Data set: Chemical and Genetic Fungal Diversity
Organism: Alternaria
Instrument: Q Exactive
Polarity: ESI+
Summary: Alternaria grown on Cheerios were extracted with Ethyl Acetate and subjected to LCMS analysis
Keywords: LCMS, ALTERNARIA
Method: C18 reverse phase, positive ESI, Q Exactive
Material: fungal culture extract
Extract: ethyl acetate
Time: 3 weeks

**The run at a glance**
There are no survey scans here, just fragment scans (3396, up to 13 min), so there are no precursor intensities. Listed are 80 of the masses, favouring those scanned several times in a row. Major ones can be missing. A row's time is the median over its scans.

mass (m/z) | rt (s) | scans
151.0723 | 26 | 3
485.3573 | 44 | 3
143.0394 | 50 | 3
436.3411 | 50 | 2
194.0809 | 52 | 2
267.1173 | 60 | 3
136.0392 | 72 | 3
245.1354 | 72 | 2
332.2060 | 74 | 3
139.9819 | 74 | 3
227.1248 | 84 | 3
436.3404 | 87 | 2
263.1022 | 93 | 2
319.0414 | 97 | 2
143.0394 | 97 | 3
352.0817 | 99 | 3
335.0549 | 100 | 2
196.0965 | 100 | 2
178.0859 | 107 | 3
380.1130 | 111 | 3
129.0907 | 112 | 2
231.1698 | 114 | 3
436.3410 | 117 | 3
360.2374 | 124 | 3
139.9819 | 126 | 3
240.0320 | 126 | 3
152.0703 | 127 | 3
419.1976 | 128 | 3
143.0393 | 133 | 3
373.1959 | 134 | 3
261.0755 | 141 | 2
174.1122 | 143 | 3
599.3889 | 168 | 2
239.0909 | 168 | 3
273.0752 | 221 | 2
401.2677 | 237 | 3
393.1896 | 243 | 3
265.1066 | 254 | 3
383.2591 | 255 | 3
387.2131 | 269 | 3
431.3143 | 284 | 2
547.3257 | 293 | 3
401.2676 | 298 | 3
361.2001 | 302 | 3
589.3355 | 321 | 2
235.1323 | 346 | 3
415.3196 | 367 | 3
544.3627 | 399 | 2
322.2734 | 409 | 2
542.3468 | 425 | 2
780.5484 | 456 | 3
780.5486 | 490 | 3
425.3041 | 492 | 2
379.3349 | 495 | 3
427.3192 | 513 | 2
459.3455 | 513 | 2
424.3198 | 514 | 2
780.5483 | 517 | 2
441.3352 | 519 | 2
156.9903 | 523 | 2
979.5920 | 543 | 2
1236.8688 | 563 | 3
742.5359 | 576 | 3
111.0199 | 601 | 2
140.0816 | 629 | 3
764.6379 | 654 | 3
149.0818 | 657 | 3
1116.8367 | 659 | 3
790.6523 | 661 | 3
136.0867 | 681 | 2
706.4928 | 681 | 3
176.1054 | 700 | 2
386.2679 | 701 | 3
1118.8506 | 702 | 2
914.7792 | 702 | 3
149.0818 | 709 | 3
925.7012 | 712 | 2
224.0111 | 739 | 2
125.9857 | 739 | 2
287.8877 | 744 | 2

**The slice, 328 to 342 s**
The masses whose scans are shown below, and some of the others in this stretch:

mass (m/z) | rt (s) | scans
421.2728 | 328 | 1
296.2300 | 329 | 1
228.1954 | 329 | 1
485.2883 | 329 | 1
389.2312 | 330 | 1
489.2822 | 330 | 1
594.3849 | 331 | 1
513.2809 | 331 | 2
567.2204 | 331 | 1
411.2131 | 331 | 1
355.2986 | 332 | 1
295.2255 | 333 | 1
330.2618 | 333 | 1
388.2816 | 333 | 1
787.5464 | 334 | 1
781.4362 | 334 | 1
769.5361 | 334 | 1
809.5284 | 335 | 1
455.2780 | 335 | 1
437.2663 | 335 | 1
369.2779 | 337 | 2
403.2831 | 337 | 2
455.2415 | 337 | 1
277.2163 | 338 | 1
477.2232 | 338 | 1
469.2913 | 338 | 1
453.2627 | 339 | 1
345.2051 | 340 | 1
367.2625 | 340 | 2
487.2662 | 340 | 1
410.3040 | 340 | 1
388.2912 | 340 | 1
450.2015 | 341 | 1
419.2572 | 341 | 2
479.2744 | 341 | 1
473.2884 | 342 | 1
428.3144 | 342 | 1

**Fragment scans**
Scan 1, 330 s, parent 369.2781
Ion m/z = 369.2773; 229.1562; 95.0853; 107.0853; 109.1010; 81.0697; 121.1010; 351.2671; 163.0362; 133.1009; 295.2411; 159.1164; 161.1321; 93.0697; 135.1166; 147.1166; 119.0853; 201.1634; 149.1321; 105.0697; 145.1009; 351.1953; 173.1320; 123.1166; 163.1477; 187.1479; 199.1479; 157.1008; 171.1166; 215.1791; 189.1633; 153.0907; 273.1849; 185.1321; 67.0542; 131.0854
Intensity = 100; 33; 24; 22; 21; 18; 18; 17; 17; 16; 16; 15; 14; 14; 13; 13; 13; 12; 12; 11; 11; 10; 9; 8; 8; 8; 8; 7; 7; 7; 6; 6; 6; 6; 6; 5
Ion formula C25H37O2+; adduct and structure open.
Peak assignments:
  m/z 369.2773 C25H37O2+ (precursor)
  m/z 351.2671 C25H35O+ (loss of H2O)
  m/z 295.2411 C22H31+ (loss of C3H6O2)
  m/z 273.1849 C18H25O2+ (loss of C7H12)
  m/z 215.1791 C16H23+ (loss of C9H14O2)
  m/z 201.1634 C15H21+ (loss of C10H16O2)
  m/z 199.1479 C15H19+ (loss of C10H18O2)
  m/z 189.1633 C14H21+ (loss of C11H16O2)
  m/z 187.1479 C14H19+ (loss of C11H18O2)
  m/z 185.1321 C14H17+ (loss of C11H20O2)
  m/z 173.1320 C13H17+ (loss of C12H20O2)
  m/z 171.1166 C13H15+ (loss of C12H22O2)
  m/z 163.1477 C12H19+
  m/z 161.1321 C12H17+
  m/z 159.1164 C12H15+
  m/z 157.1008 C12H13+
  m/z 153.0907 C9H13O2+
  m/z 149.1321 C11H17+
  m/z 147.1166 C11H15+
  m/z 145.1009 C11H13+
  m/z 135.1166 C10H15+
  m/z 131.0854 C10H11+
  m/z 123.1166 C9H15+
  m/z 119.0853 C9H11+
  m/z 109.1010 C8H13+
  m/z 107.0853 C8H11+
  m/z 105.0697 C8H9+
  m/z 95.0853 C7H11+
  m/z 93.0697 C7H9+
  m/z 81.0697 C6H9+
  m/z 67.0542 C5H7+

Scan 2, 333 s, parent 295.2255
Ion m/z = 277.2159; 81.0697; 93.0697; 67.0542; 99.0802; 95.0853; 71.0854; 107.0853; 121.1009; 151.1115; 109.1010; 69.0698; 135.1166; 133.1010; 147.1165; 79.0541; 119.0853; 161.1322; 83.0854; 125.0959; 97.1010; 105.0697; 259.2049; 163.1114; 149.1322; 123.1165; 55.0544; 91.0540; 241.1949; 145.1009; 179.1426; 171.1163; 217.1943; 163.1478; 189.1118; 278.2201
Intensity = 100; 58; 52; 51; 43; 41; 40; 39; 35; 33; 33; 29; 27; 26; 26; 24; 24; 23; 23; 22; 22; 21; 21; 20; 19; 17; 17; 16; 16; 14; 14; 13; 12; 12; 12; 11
Tentatively the lipid FA 18:3;O (C18H30O3, [M+H]+).
Peak assignments:
  m/z 277.2159 C18H29O2+ (loss of H2O)
  m/z 259.2049 C18H27O+ (loss of 2 H2O)
  m/z 241.1949 C18H25+ (loss of 3 H2O)
  m/z 217.1943 C16H25+ (loss of C2H6O3)
  m/z 179.1426 C12H19O+ (loss of C6H12O2)
  m/z 163.1478 C12H19+ (loss of C6H12O3)
  m/z 163.1114 C11H15O+ (loss of C7H16O2)
  m/z 161.1322 C12H17+ (loss of C6H14O3)
  m/z 151.1115 C10H15O+ (loss of C8H16O2)
  m/z 149.1322 C11H17+ (loss of C7H14O3)
  m/z 147.1165 C11H15+ (loss of C7H16O3)
  m/z 145.1009 C11H13+
  m/z 135.1166 C10H15+ (loss of C8H16O3)
  m/z 125.0959 C8H13O+ (loss of C10H18O2)
  m/z 123.1165 C9H15+ (loss of C9H16O3)
  m/z 119.0853 C9H11+ (loss of C9H20O3)
  m/z 109.1010 C8H13+ (loss of C10H18O3)
  m/z 107.0853 C8H11+ (loss of C10H20O3)
  m/z 105.0697 C8H9+ (loss of C10H22O3)
  m/z 99.0802 C6H11O+ (loss of C12H20O2)
  m/z 97.1010 C7H13+ (loss of C11H18O3)
  m/z 95.0853 C7H11+
  m/z 93.0697 C7H9+
  m/z 91.0540 C7H7+
  m/z 83.0854 C6H11+
  m/z 81.0697 C6H9+
  m/z 79.0541 C6H7+
  m/z 71.0854 C5H11+
  m/z 69.0698 C5H9+
  m/z 67.0542 C5H7+
  m/z 55.0544 C4H7+

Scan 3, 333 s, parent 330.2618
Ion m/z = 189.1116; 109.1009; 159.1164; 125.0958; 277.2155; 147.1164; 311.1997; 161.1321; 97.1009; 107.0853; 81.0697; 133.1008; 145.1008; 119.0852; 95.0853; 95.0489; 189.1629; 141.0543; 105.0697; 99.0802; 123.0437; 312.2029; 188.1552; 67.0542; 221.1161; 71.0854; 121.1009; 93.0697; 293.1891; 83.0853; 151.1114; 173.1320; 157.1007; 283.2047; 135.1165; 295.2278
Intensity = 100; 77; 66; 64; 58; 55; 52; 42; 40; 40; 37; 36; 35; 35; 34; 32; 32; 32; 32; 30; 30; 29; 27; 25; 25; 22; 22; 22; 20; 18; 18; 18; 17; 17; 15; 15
Ion C18H36NO4+, likely [M+NH4]+ of C18H32O4; structure open.
Peak assignments:
  m/z 277.2155 C18H29O2+ (loss of 2 H2O + NH3)
  m/z 189.1116 C9H17O4+ (loss of C9H19N)
  m/z 173.1320 C13H17+
  m/z 161.1321 C12H17+
  m/z 159.1164 C12H15+
  m/z 157.1007 C12H13+
  m/z 151.1114 C10H15O+
  m/z 147.1164 C11H15+
  m/z 145.1008 C11H13+
  m/z 141.0543 C7H9O3+
  m/z 135.1165 C10H15+
  m/z 125.0958 C8H13O+
  m/z 123.0437 C7H7O2+
  m/z 119.0852 C9H11+
  m/z 109.1009 C8H13+
  m/z 107.0853 C8H11+
  m/z 105.0697 C8H9+
  m/z 99.0802 C6H11O+
  m/z 97.1009 C7H13+
  m/z 95.0853 C7H11+
  m/z 95.0489 C6H7O+
  m/z 93.0697 C7H9+
  m/z 83.0853 C6H11+
  m/z 81.0697 C6H9+
  m/z 71.0854 C5H11+
  m/z 67.0542 C5H7+

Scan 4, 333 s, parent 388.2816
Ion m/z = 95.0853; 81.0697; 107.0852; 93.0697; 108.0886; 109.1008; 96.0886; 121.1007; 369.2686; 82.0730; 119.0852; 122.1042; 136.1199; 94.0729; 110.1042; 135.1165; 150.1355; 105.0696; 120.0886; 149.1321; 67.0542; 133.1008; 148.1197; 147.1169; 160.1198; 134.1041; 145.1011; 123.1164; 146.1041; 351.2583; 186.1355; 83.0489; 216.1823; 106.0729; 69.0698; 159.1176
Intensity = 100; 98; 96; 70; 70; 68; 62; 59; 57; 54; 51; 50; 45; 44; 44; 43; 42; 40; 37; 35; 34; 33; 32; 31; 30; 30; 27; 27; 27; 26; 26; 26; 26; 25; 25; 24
Low-mass fragments fit 149.1321 C11H17+, 147.1169 C11H15+, 145.1011 C11H13+, 135.1165 C10H15+, 123.1164 C9H15+, 119.0852 C9H11+, 109.1008 C8H13+, 107.0852 C8H11+, 105.0696 C8H9+, 95.0853 C7H11+, 93.0697 C7H9+, 83.0489 C5H7O+, 81.0697 C6H9+, 69.0698 C5H9+, 67.0542 C5H7+.

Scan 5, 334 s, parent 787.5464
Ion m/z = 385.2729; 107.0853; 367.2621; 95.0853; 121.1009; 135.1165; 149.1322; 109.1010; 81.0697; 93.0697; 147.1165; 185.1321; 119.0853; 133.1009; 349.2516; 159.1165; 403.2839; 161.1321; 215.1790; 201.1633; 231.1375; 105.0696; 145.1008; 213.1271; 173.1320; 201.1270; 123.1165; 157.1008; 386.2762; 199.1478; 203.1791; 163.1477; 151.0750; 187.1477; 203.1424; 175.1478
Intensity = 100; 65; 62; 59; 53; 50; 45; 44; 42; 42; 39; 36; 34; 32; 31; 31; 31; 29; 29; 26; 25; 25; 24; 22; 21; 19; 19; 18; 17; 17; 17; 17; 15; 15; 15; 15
Low-mass fragments fit 173.1320 C13H17+, 163.1477 C12H19+, 161.1321 C12H17+, 159.1165 C12H15+, 157.1008 C12H13+, 149.1322 C11H17+, 147.1165 C11H15+, 145.1008 C11H13+, 135.1165 C10H15+, 123.1165 C9H15+, 119.0853 C9H11+, 109.1010 C8H13+, 107.0853 C8H11+, 105.0696 C8H9+, 95.0853 C7H11+, 93.0697 C7H9+, 81.0697 C6H9+.

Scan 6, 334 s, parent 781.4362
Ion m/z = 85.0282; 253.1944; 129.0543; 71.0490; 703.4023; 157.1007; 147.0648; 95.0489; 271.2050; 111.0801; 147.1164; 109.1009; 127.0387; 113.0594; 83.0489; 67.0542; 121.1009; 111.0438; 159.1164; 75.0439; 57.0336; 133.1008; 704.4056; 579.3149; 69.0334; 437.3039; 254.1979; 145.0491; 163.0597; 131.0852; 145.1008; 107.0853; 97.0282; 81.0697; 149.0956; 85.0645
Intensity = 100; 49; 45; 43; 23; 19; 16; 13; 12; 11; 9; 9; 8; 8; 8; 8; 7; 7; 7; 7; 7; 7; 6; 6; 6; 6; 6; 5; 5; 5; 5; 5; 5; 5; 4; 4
Ion C41H65O14+, likely [M+H]+ of C41H64O14; structure open. Likely class: Steroids and steroid derivatives.
Peak assignments:
  m/z 703.4023 C39H59O11+ (loss of C2H6O3)
  m/z 579.3149 C31H47O10+
  m/z 437.3039 C29H41O3+
  m/z 271.2050 C19H27O+
  m/z 253.1944 C19H25+
  m/z 163.0597 C6H11O5+
  m/z 159.1164 C12H15+
  m/z 157.1007 C12H13+
  m/z 149.0956 C10H13O+
  m/z 147.1164 C11H15+
  m/z 147.0648 C6H11O4+
  m/z 145.1008 C11H13+
  m/z 145.0491 C6H9O4+
  m/z 131.0852 C10H11+
  m/z 129.0543 C6H9O3+
  m/z 127.0387 C6H7O3+
  m/z 113.0594 C6H9O2+
  m/z 111.0801 C7H11O+
  m/z 111.0438 C6H7O2+
  m/z 109.1009 C8H13+
  m/z 107.0853 C8H11+
  m/z 97.0282 C5H5O2+
  m/z 95.0489 C6H7O+
  m/z 85.0645 C5H9O+
  m/z 85.0282 C4H5O2+
  m/z 83.0489 C5H7O+
  m/z 81.0697 C6H9+
  m/z 75.0439 C3H7O2+
  m/z 71.0490 C4H7O+
  m/z 69.0334 C4H5O+
  m/z 67.0542 C5H7+
  m/z 57.0336 C3H5O+

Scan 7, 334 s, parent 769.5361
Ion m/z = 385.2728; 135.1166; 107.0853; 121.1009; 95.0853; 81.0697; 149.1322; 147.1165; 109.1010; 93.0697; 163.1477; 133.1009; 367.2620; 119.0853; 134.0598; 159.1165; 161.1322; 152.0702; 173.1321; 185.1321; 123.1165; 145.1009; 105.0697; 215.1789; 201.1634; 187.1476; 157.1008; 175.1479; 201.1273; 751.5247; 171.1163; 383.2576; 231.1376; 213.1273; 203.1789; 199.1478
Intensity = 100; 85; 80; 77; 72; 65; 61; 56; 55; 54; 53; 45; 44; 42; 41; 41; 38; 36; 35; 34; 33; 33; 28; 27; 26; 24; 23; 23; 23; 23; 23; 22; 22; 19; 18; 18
The ion at 385.2728 would be the monomer if this is a proton-bound dimer. Mass differences fit H2O to 751.5247. Low-mass fragments fit 173.1321 C13H17+, 171.1163 C13H15+, 163.1477 C12H19+, 161.1322 C12H17+, 159.1165 C12H15+, 157.1008 C12H13+, 152.0702 C8H10NO2+, 149.1322 C11H17+, 147.1165 C11H15+, 145.1009 C11H13+, 135.1166 C10H15+, 123.1165 C9H15+, 119.0853 C9H11+, 109.1010 C8H13+, 107.0853 C8H11+, 105.0697 C8H9+, 95.0853 C7H11+, 93.0697 C7H9+, 81.0697 C6H9+.

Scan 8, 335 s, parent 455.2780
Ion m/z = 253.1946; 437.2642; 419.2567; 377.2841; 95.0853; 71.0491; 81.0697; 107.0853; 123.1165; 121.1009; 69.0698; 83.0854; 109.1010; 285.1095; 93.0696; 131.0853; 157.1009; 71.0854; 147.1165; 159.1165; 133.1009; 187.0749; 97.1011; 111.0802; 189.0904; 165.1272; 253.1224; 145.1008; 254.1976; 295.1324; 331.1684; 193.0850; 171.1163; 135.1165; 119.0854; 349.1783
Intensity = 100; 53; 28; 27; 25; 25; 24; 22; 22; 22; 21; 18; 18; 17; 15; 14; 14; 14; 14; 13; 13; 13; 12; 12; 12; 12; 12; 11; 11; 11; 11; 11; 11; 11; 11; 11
Ion formula probably C28H39O5+.
Peak assignments:
  m/z 419.2567 C28H35O3+ (loss of 2 H2O)
  m/z 377.2841 C27H37O+ (loss of CH2O4)
  m/z 295.1324 C19H19O3+ (loss of C9H20O2)
  m/z 253.1946 C19H25+
  m/z 253.1224 C17H17O2+
  m/z 193.0850 C11H13O3+
  m/z 189.0904 C12H13O2+
  m/z 187.0749 C12H11O2+
  m/z 171.1163 C13H15+
  m/z 165.1272 C11H17O+
  m/z 159.1165 C12H15+
  m/z 157.1009 C12H13+
  m/z 147.1165 C11H15+
  m/z 145.1008 C11H13+
  m/z 135.1165 C10H15+
  m/z 131.0853 C10H11+
  m/z 123.1165 C9H15+
  m/z 119.0854 C9H11+
  m/z 111.0802 C7H11O+
  m/z 109.1010 C8H13+
  m/z 107.0853 C8H11+
  m/z 97.1011 C7H13+
  m/z 95.0853 C7H11+
  m/z 93.0696 C7H9+
  m/z 83.0854 C6H11+
  m/z 81.0697 C6H9+
  m/z 71.0854 C5H11+
  m/z 71.0491 C4H7O+
  m/z 69.0698 C5H9+

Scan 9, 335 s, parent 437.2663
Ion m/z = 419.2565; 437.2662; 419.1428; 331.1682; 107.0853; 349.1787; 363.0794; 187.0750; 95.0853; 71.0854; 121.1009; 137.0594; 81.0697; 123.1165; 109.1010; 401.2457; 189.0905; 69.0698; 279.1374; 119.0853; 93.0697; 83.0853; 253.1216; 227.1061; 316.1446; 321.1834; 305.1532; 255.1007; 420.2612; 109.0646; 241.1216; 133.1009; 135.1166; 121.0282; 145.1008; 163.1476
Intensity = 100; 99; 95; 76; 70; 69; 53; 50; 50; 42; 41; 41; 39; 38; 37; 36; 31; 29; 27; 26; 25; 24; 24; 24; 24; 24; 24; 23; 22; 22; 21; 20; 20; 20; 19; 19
Ion formula C28H37O4+; adduct and structure open.
Peak assignments:
  m/z 437.2662 C28H37O4+ (precursor)
  m/z 419.2565 C28H35O3+ (loss of H2O)
  m/z 401.2457 C28H33O2+ (loss of 2 H2O)
  m/z 349.1787 C23H25O3+ (loss of C5H12O)
  m/z 321.1834 C22H25O2+ (loss of C6H12O2)
  m/z 305.1532 C21H21O2+ (loss of C7H16O2)
  m/z 279.1374 C19H19O2+ (loss of C9H18O2)
  m/z 255.1007 C16H15O3+ (loss of C12H22O)
  m/z 253.1216 C17H17O2+ (loss of C11H20O2)
  m/z 241.1216 C16H17O2+ (loss of C12H20O2)
  m/z 227.1061 C15H15O2+
  m/z 189.0905 C12H13O2+
  m/z 187.0750 C12H11O2+
  m/z 163.1476 C12H19+
  m/z 145.1008 C11H13+
  m/z 137.0594 C8H9O2+
  m/z 135.1166 C10H15+
  m/z 123.1165 C9H15+
  m/z 121.0282 C7H5O2+
  m/z 119.0853 C9H11+
  m/z 109.1010 C8H13+
  m/z 109.0646 C7H9O+
  m/z 107.0853 C8H11+
  m/z 95.0853 C7H11+
  m/z 93.0697 C7H9+
  m/z 83.0853 C6H11+
  m/z 81.0697 C6H9+
  m/z 71.0854 C5H11+
  m/z 69.0698 C5H9+

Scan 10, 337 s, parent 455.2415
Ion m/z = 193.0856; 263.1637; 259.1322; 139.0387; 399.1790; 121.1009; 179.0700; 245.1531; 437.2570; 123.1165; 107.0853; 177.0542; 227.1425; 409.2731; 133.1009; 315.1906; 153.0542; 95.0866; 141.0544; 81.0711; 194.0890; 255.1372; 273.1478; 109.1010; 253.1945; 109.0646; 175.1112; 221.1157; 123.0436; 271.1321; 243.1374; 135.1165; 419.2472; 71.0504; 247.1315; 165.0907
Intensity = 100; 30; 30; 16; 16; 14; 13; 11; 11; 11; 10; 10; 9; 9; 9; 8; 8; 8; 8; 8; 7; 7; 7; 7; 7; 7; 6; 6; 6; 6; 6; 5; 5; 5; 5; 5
Ion formula C27H35O6+; adduct and structure open.
Peak assignments:
  m/z 399.1790 C23H27O6+ (loss of C4H8)
  m/z 273.1478 C17H21O3+ (loss of C10H14O3)
  m/z 271.1321 C17H19O3+ (loss of C10H16O3)
  m/z 263.1637 C16H23O3+ (loss of C11H12O3)
  m/z 259.1322 C16H19O3+ (loss of C11H16O3)
  m/z 255.1372 C17H19O2+
  m/z 253.1945 C19H25+
  m/z 247.1315 C15H19O3+
  m/z 245.1531 C16H21O2+
  m/z 243.1374 C16H19O2+
  m/z 227.1425 C16H19O+
  m/z 193.0856 C11H13O3+
  m/z 179.0700 C10H11O3+
  m/z 177.0542 C10H9O3+
  m/z 175.1112 C12H15O+
  m/z 165.0907 C10H13O2+
  m/z 153.0542 C8H9O3+
  m/z 141.0544 C7H9O3+
  m/z 139.0387 C7H7O3+
  m/z 135.1165 C10H15+
  m/z 123.1165 C9H15+
  m/z 123.0436 C7H7O2+
  m/z 109.1010 C8H13+
  m/z 109.0646 C7H9O+
  m/z 107.0853 C8H11+

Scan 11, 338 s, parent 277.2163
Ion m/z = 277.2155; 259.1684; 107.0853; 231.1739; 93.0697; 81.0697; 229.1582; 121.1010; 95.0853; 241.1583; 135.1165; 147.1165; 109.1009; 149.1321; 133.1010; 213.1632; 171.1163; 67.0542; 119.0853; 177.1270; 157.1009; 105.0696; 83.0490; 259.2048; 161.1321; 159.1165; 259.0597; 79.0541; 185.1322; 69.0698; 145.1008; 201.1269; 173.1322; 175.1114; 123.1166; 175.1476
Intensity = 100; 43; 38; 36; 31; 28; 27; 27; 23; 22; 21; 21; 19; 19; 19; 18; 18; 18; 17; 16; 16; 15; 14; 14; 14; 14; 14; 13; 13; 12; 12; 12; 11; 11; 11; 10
Ion formula C18H29O2+; adduct and structure open.
Peak assignments:
  m/z 277.2155 C18H29O2+ (precursor)
  m/z 259.2048 C18H27O+ (loss of H2O)
  m/z 231.1739 C16H23O+ (loss of C2H6O)
  m/z 229.1582 C16H21O+
  m/z 213.1632 C16H21+
  m/z 177.1270 C12H17O+ (loss of C6H12O)
  m/z 175.1476 C13H19+ (loss of C5H10O2)
  m/z 175.1114 C12H15O+ (loss of C6H14O)
  m/z 173.1322 C13H17+ (loss of C5H12O2)
  m/z 161.1321 C12H17+ (loss of C6H12O2)
  m/z 159.1165 C12H15+ (loss of C6H14O2)
  m/z 149.1321 C11H17+ (loss of C7H12O2)
  m/z 147.1165 C11H15+ (loss of C7H14O2)
  m/z 145.1008 C11H13+ (loss of C7H16O2)
  m/z 135.1165 C10H15+ (loss of C8H14O2)
  m/z 123.1166 C9H15+ (loss of C9H14O2)
  m/z 119.0853 C9H11+ (loss of C9H18O2)
  m/z 109.1009 C8H13+ (loss of C10H16O2)
  m/z 107.0853 C8H11+ (loss of C10H18O2)
  m/z 105.0696 C8H9+ (loss of C10H20O2)
  m/z 95.0853 C7H11+ (loss of C11H18O2)
  m/z 93.0697 C7H9+ (loss of C11H20O2)
  m/z 83.0490 C5H7O+ (loss of C13H22O)
  m/z 81.0697 C6H9+ (loss of C12H20O2)
  m/z 79.0541 C6H7+ (loss of C12H22O2)
  m/z 69.0698 C5H9+
  m/z 67.0542 C5H7+

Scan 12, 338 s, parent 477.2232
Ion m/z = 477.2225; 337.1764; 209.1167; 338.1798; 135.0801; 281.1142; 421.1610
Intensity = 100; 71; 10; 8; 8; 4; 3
Ion formula C27H34NaO6+; adduct and structure open. Another ion of the same compound would help confirm this.
Peak assignments:
  m/z 477.2225 C27H34NaO6+ (precursor)
  m/z 421.1610 C23H26NaO6+ (loss of C4H8)
  m/z 337.1764 C20H26NaO3+ (loss of C7H8O3)
  m/z 281.1142 C16H18NaO3+ (loss of C11H16O3)
  m/z 209.1167 C12H17O3+
  m/z 135.0801 C9H11O+

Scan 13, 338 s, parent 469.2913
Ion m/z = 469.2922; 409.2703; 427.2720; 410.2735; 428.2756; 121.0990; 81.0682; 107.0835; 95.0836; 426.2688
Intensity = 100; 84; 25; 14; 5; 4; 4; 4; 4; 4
Ion C27H42NaO5+, likely [M+Na]+ of C27H42O5; structure open.
Peak assignments:
  m/z 469.2922 C27H42NaO5+ (precursor)
  m/z 409.2703 C25H38NaO3+ (loss of C2H4O2)

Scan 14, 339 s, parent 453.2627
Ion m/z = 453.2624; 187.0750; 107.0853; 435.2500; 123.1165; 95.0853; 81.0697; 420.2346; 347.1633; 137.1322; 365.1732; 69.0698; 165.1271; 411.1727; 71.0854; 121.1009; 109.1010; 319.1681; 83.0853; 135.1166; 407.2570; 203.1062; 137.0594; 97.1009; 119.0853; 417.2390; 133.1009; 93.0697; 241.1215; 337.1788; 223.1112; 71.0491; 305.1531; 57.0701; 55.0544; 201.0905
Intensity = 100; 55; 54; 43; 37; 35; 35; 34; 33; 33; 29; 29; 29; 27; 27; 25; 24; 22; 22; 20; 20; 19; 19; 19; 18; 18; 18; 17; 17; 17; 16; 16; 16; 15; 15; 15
Ion formula C28H37O5+; adduct and structure open.
Peak assignments:
  m/z 453.2624 C28H37O5+ (precursor)
  m/z 407.2570 C27H35O3+ (loss of CH2O2)
  m/z 365.1732 C23H25O4+ (loss of C5H12O)
  m/z 337.1788 C22H25O3+ (loss of C6H12O2)
  m/z 319.1681 C22H23O2+ (loss of C6H14O3)
  m/z 305.1531 C21H21O2+ (loss of C7H16O3)
  m/z 241.1215 C16H17O2+
  m/z 223.1112 C16H15O+
  m/z 203.1062 C13H15O2+
  m/z 201.0905 C13H13O2+
  m/z 187.0750 C12H11O2+
  m/z 165.1271 C11H17O+
  m/z 137.1322 C10H17+
  m/z 137.0594 C8H9O2+
  m/z 135.1166 C10H15+
  m/z 123.1165 C9H15+
  m/z 119.0853 C9H11+
  m/z 109.1010 C8H13+
  m/z 107.0853 C8H11+
  m/z 97.1009 C7H13+
  m/z 95.0853 C7H11+
  m/z 93.0697 C7H9+
  m/z 83.0853 C6H11+
  m/z 81.0697 C6H9+
  m/z 71.0854 C5H11+
  m/z 71.0491 C4H7O+
  m/z 69.0698 C5H9+
  m/z 57.0701 C4H9+
  m/z 55.0544 C4H7+

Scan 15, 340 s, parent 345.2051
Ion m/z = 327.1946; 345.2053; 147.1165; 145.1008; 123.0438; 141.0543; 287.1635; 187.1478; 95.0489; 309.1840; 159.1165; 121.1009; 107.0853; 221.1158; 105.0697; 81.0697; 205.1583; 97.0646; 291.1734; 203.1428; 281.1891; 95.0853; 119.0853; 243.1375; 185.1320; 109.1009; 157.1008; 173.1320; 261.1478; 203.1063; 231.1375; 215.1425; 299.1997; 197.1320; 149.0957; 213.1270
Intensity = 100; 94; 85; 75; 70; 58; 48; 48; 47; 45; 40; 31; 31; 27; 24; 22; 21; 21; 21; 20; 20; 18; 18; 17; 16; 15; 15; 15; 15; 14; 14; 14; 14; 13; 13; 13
Ion formula C21H29O4+; adduct and structure open.
Peak assignments:
  m/z 345.2053 C21H29O4+ (precursor)
  m/z 327.1946 C21H27O3+ (loss of H2O)
  m/z 309.1840 C21H25O2+ (loss of 2 H2O)
  m/z 299.1997 C20H27O2+ (loss of CH2O2)
  m/z 291.1734 C21H23O+ (loss of 3 H2O)
  m/z 287.1635 C18H23O3+ (loss of C3H6O)
  m/z 281.1891 C20H25O+ (loss of CH2O2 + H2O)
  m/z 261.1478 C16H21O3+ (loss of C5H8O)
  m/z 243.1375 C16H19O2+ (loss of C5H10O2)
  m/z 231.1375 C15H19O2+ (loss of C6H10O2)
  m/z 221.1158 C13H17O3+ (loss of C8H12O)
  m/z 215.1425 C15H19O+ (loss of C6H10O3)
  m/z 213.1270 C15H17O+ (loss of C6H12O3)
  m/z 205.1583 C14H21O+ (loss of C7H8O3)
  m/z 203.1428 C14H19O+ (loss of C7H10O3)
  m/z 203.1063 C13H15O2+ (loss of C8H14O2)
  m/z 197.1320 C15H17+ (loss of C6H12O4)
  m/z 187.1478 C14H19+ (loss of C7H10O4)
  m/z 185.1320 C14H17+ (loss of C7H12O4)
  m/z 173.1320 C13H17+ (loss of C8H12O4)
  m/z 159.1165 C12H15+ (loss of C9H14O4)
  m/z 157.1008 C12H13+ (loss of C9H16O4)
  m/z 149.0957 C10H13O+ (loss of C11H16O3)
  m/z 147.1165 C11H15+ (loss of C10H14O4)
  m/z 145.1008 C11H13+
  m/z 141.0543 C7H9O3+
  m/z 123.0438 C7H7O2+
  m/z 119.0853 C9H11+
  m/z 109.1009 C8H13+
  m/z 107.0853 C8H11+
  m/z 105.0697 C8H9+
  m/z 97.0646 C6H9O+
  m/z 95.0853 C7H11+
  m/z 95.0489 C6H7O+
  m/z 81.0697 C6H9+

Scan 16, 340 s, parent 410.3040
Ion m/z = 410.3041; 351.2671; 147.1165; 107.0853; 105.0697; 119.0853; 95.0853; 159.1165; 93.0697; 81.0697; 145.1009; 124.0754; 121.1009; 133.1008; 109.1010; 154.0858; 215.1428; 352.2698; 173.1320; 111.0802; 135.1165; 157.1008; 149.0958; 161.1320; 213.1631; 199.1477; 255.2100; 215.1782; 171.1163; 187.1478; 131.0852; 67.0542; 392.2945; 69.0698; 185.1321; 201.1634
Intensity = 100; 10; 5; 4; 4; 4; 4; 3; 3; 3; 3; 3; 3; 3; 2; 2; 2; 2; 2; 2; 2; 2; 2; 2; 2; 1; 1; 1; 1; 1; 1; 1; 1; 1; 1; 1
Ion formula C27H40NO2+; adduct and structure open.
Peak assignments:
  m/z 410.3041 C27H40NO2+ (precursor)
  m/z 392.2945 C27H38NO+ (loss of H2O)
  m/z 351.2671 C25H35O+ (loss of C2H5NO)
  m/z 255.2100 C19H27+ (loss of C8H13NO2)
  m/z 215.1782 C16H23+ (loss of C11H17NO2)
  m/z 215.1428 C15H19O+ (loss of C12H21NO)
  m/z 213.1631 C16H21+ (loss of C11H19NO2)
  m/z 201.1634 C15H21+
  m/z 199.1477 C15H19+
  m/z 187.1478 C14H19+
  m/z 185.1321 C14H17+
  m/z 173.1320 C13H17+
  m/z 171.1163 C13H15+
  m/z 161.1320 C12H17+
  m/z 159.1165 C12H15+
  m/z 157.1008 C12H13+
  m/z 154.0858 C8H12NO2+
  m/z 149.0958 C10H13O+
  m/z 147.1165 C11H15+
  m/z 145.1009 C11H13+
  m/z 135.1165 C10H15+
  m/z 131.0852 C10H11+
  m/z 124.0754 C7H10NO+
  m/z 119.0853 C9H11+
  m/z 111.0802 C7H11O+
  m/z 109.1010 C8H13+
  m/z 107.0853 C8H11+
  m/z 105.0697 C8H9+
  m/z 95.0853 C7H11+
  m/z 93.0697 C7H9+
  m/z 81.0697 C6H9+
  m/z 69.0698 C5H9+
  m/z 67.0542 C5H7+

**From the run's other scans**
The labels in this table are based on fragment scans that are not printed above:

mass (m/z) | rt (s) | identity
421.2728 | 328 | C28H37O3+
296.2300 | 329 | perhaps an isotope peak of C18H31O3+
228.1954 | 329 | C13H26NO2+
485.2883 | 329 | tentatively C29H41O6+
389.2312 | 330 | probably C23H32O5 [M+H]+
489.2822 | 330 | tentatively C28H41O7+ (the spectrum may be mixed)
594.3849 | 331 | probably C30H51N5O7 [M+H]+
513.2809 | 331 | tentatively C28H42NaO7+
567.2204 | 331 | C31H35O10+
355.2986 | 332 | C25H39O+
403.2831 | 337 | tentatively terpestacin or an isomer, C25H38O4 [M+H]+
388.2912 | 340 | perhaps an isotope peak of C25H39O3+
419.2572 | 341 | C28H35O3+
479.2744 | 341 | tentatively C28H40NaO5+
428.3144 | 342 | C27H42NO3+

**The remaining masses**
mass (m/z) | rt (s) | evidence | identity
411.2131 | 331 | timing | probably [M+Na]+ of the molecule that gives 389.2312 (C23H32O5)
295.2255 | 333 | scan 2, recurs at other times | tentatively FA 18:3;O, C18H30O3 [M+H]+ (perhaps background, or a peak's tail)
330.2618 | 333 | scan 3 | probably C18H32O4 [M+NH4]+
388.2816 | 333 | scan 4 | not assigned
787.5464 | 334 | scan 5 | not assigned
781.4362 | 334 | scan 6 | probably C41H64O14 [M+H]+
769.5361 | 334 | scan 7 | not assigned
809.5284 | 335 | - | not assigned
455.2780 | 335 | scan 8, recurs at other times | tentatively C28H39O5+ (perhaps background, or a peak's tail)
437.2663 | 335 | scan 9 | C28H37O4+
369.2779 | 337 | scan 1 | C25H37O2+
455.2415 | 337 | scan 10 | C27H35O6+
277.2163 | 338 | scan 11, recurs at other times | C18H29O2+ (perhaps background, or a peak's tail)
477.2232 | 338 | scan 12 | probably C27H34NaO6+
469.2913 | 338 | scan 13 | probably C27H42O5 [M+Na]+
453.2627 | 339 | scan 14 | C28H37O5+
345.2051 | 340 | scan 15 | C21H29O4+
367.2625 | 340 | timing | probably [M+H-2H2O]+ of the molecule that gives 403.2831 (tentatively terpestacin or an isomer)
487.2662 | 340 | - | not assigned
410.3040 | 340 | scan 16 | C27H40NO2+
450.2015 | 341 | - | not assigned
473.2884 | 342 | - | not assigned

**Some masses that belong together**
- At 330 s, 2 masses probably come from one molecule, C23H32O5: 389.2312 [M+H]+ and 411.2131 [M+Na]+.
- At 337 s, 2 masses probably come from one molecule, tentatively terpestacin or an isomer (C25H38O4): 403.2831 [M+H]+ and 367.2625 [M+H-2H2O]+.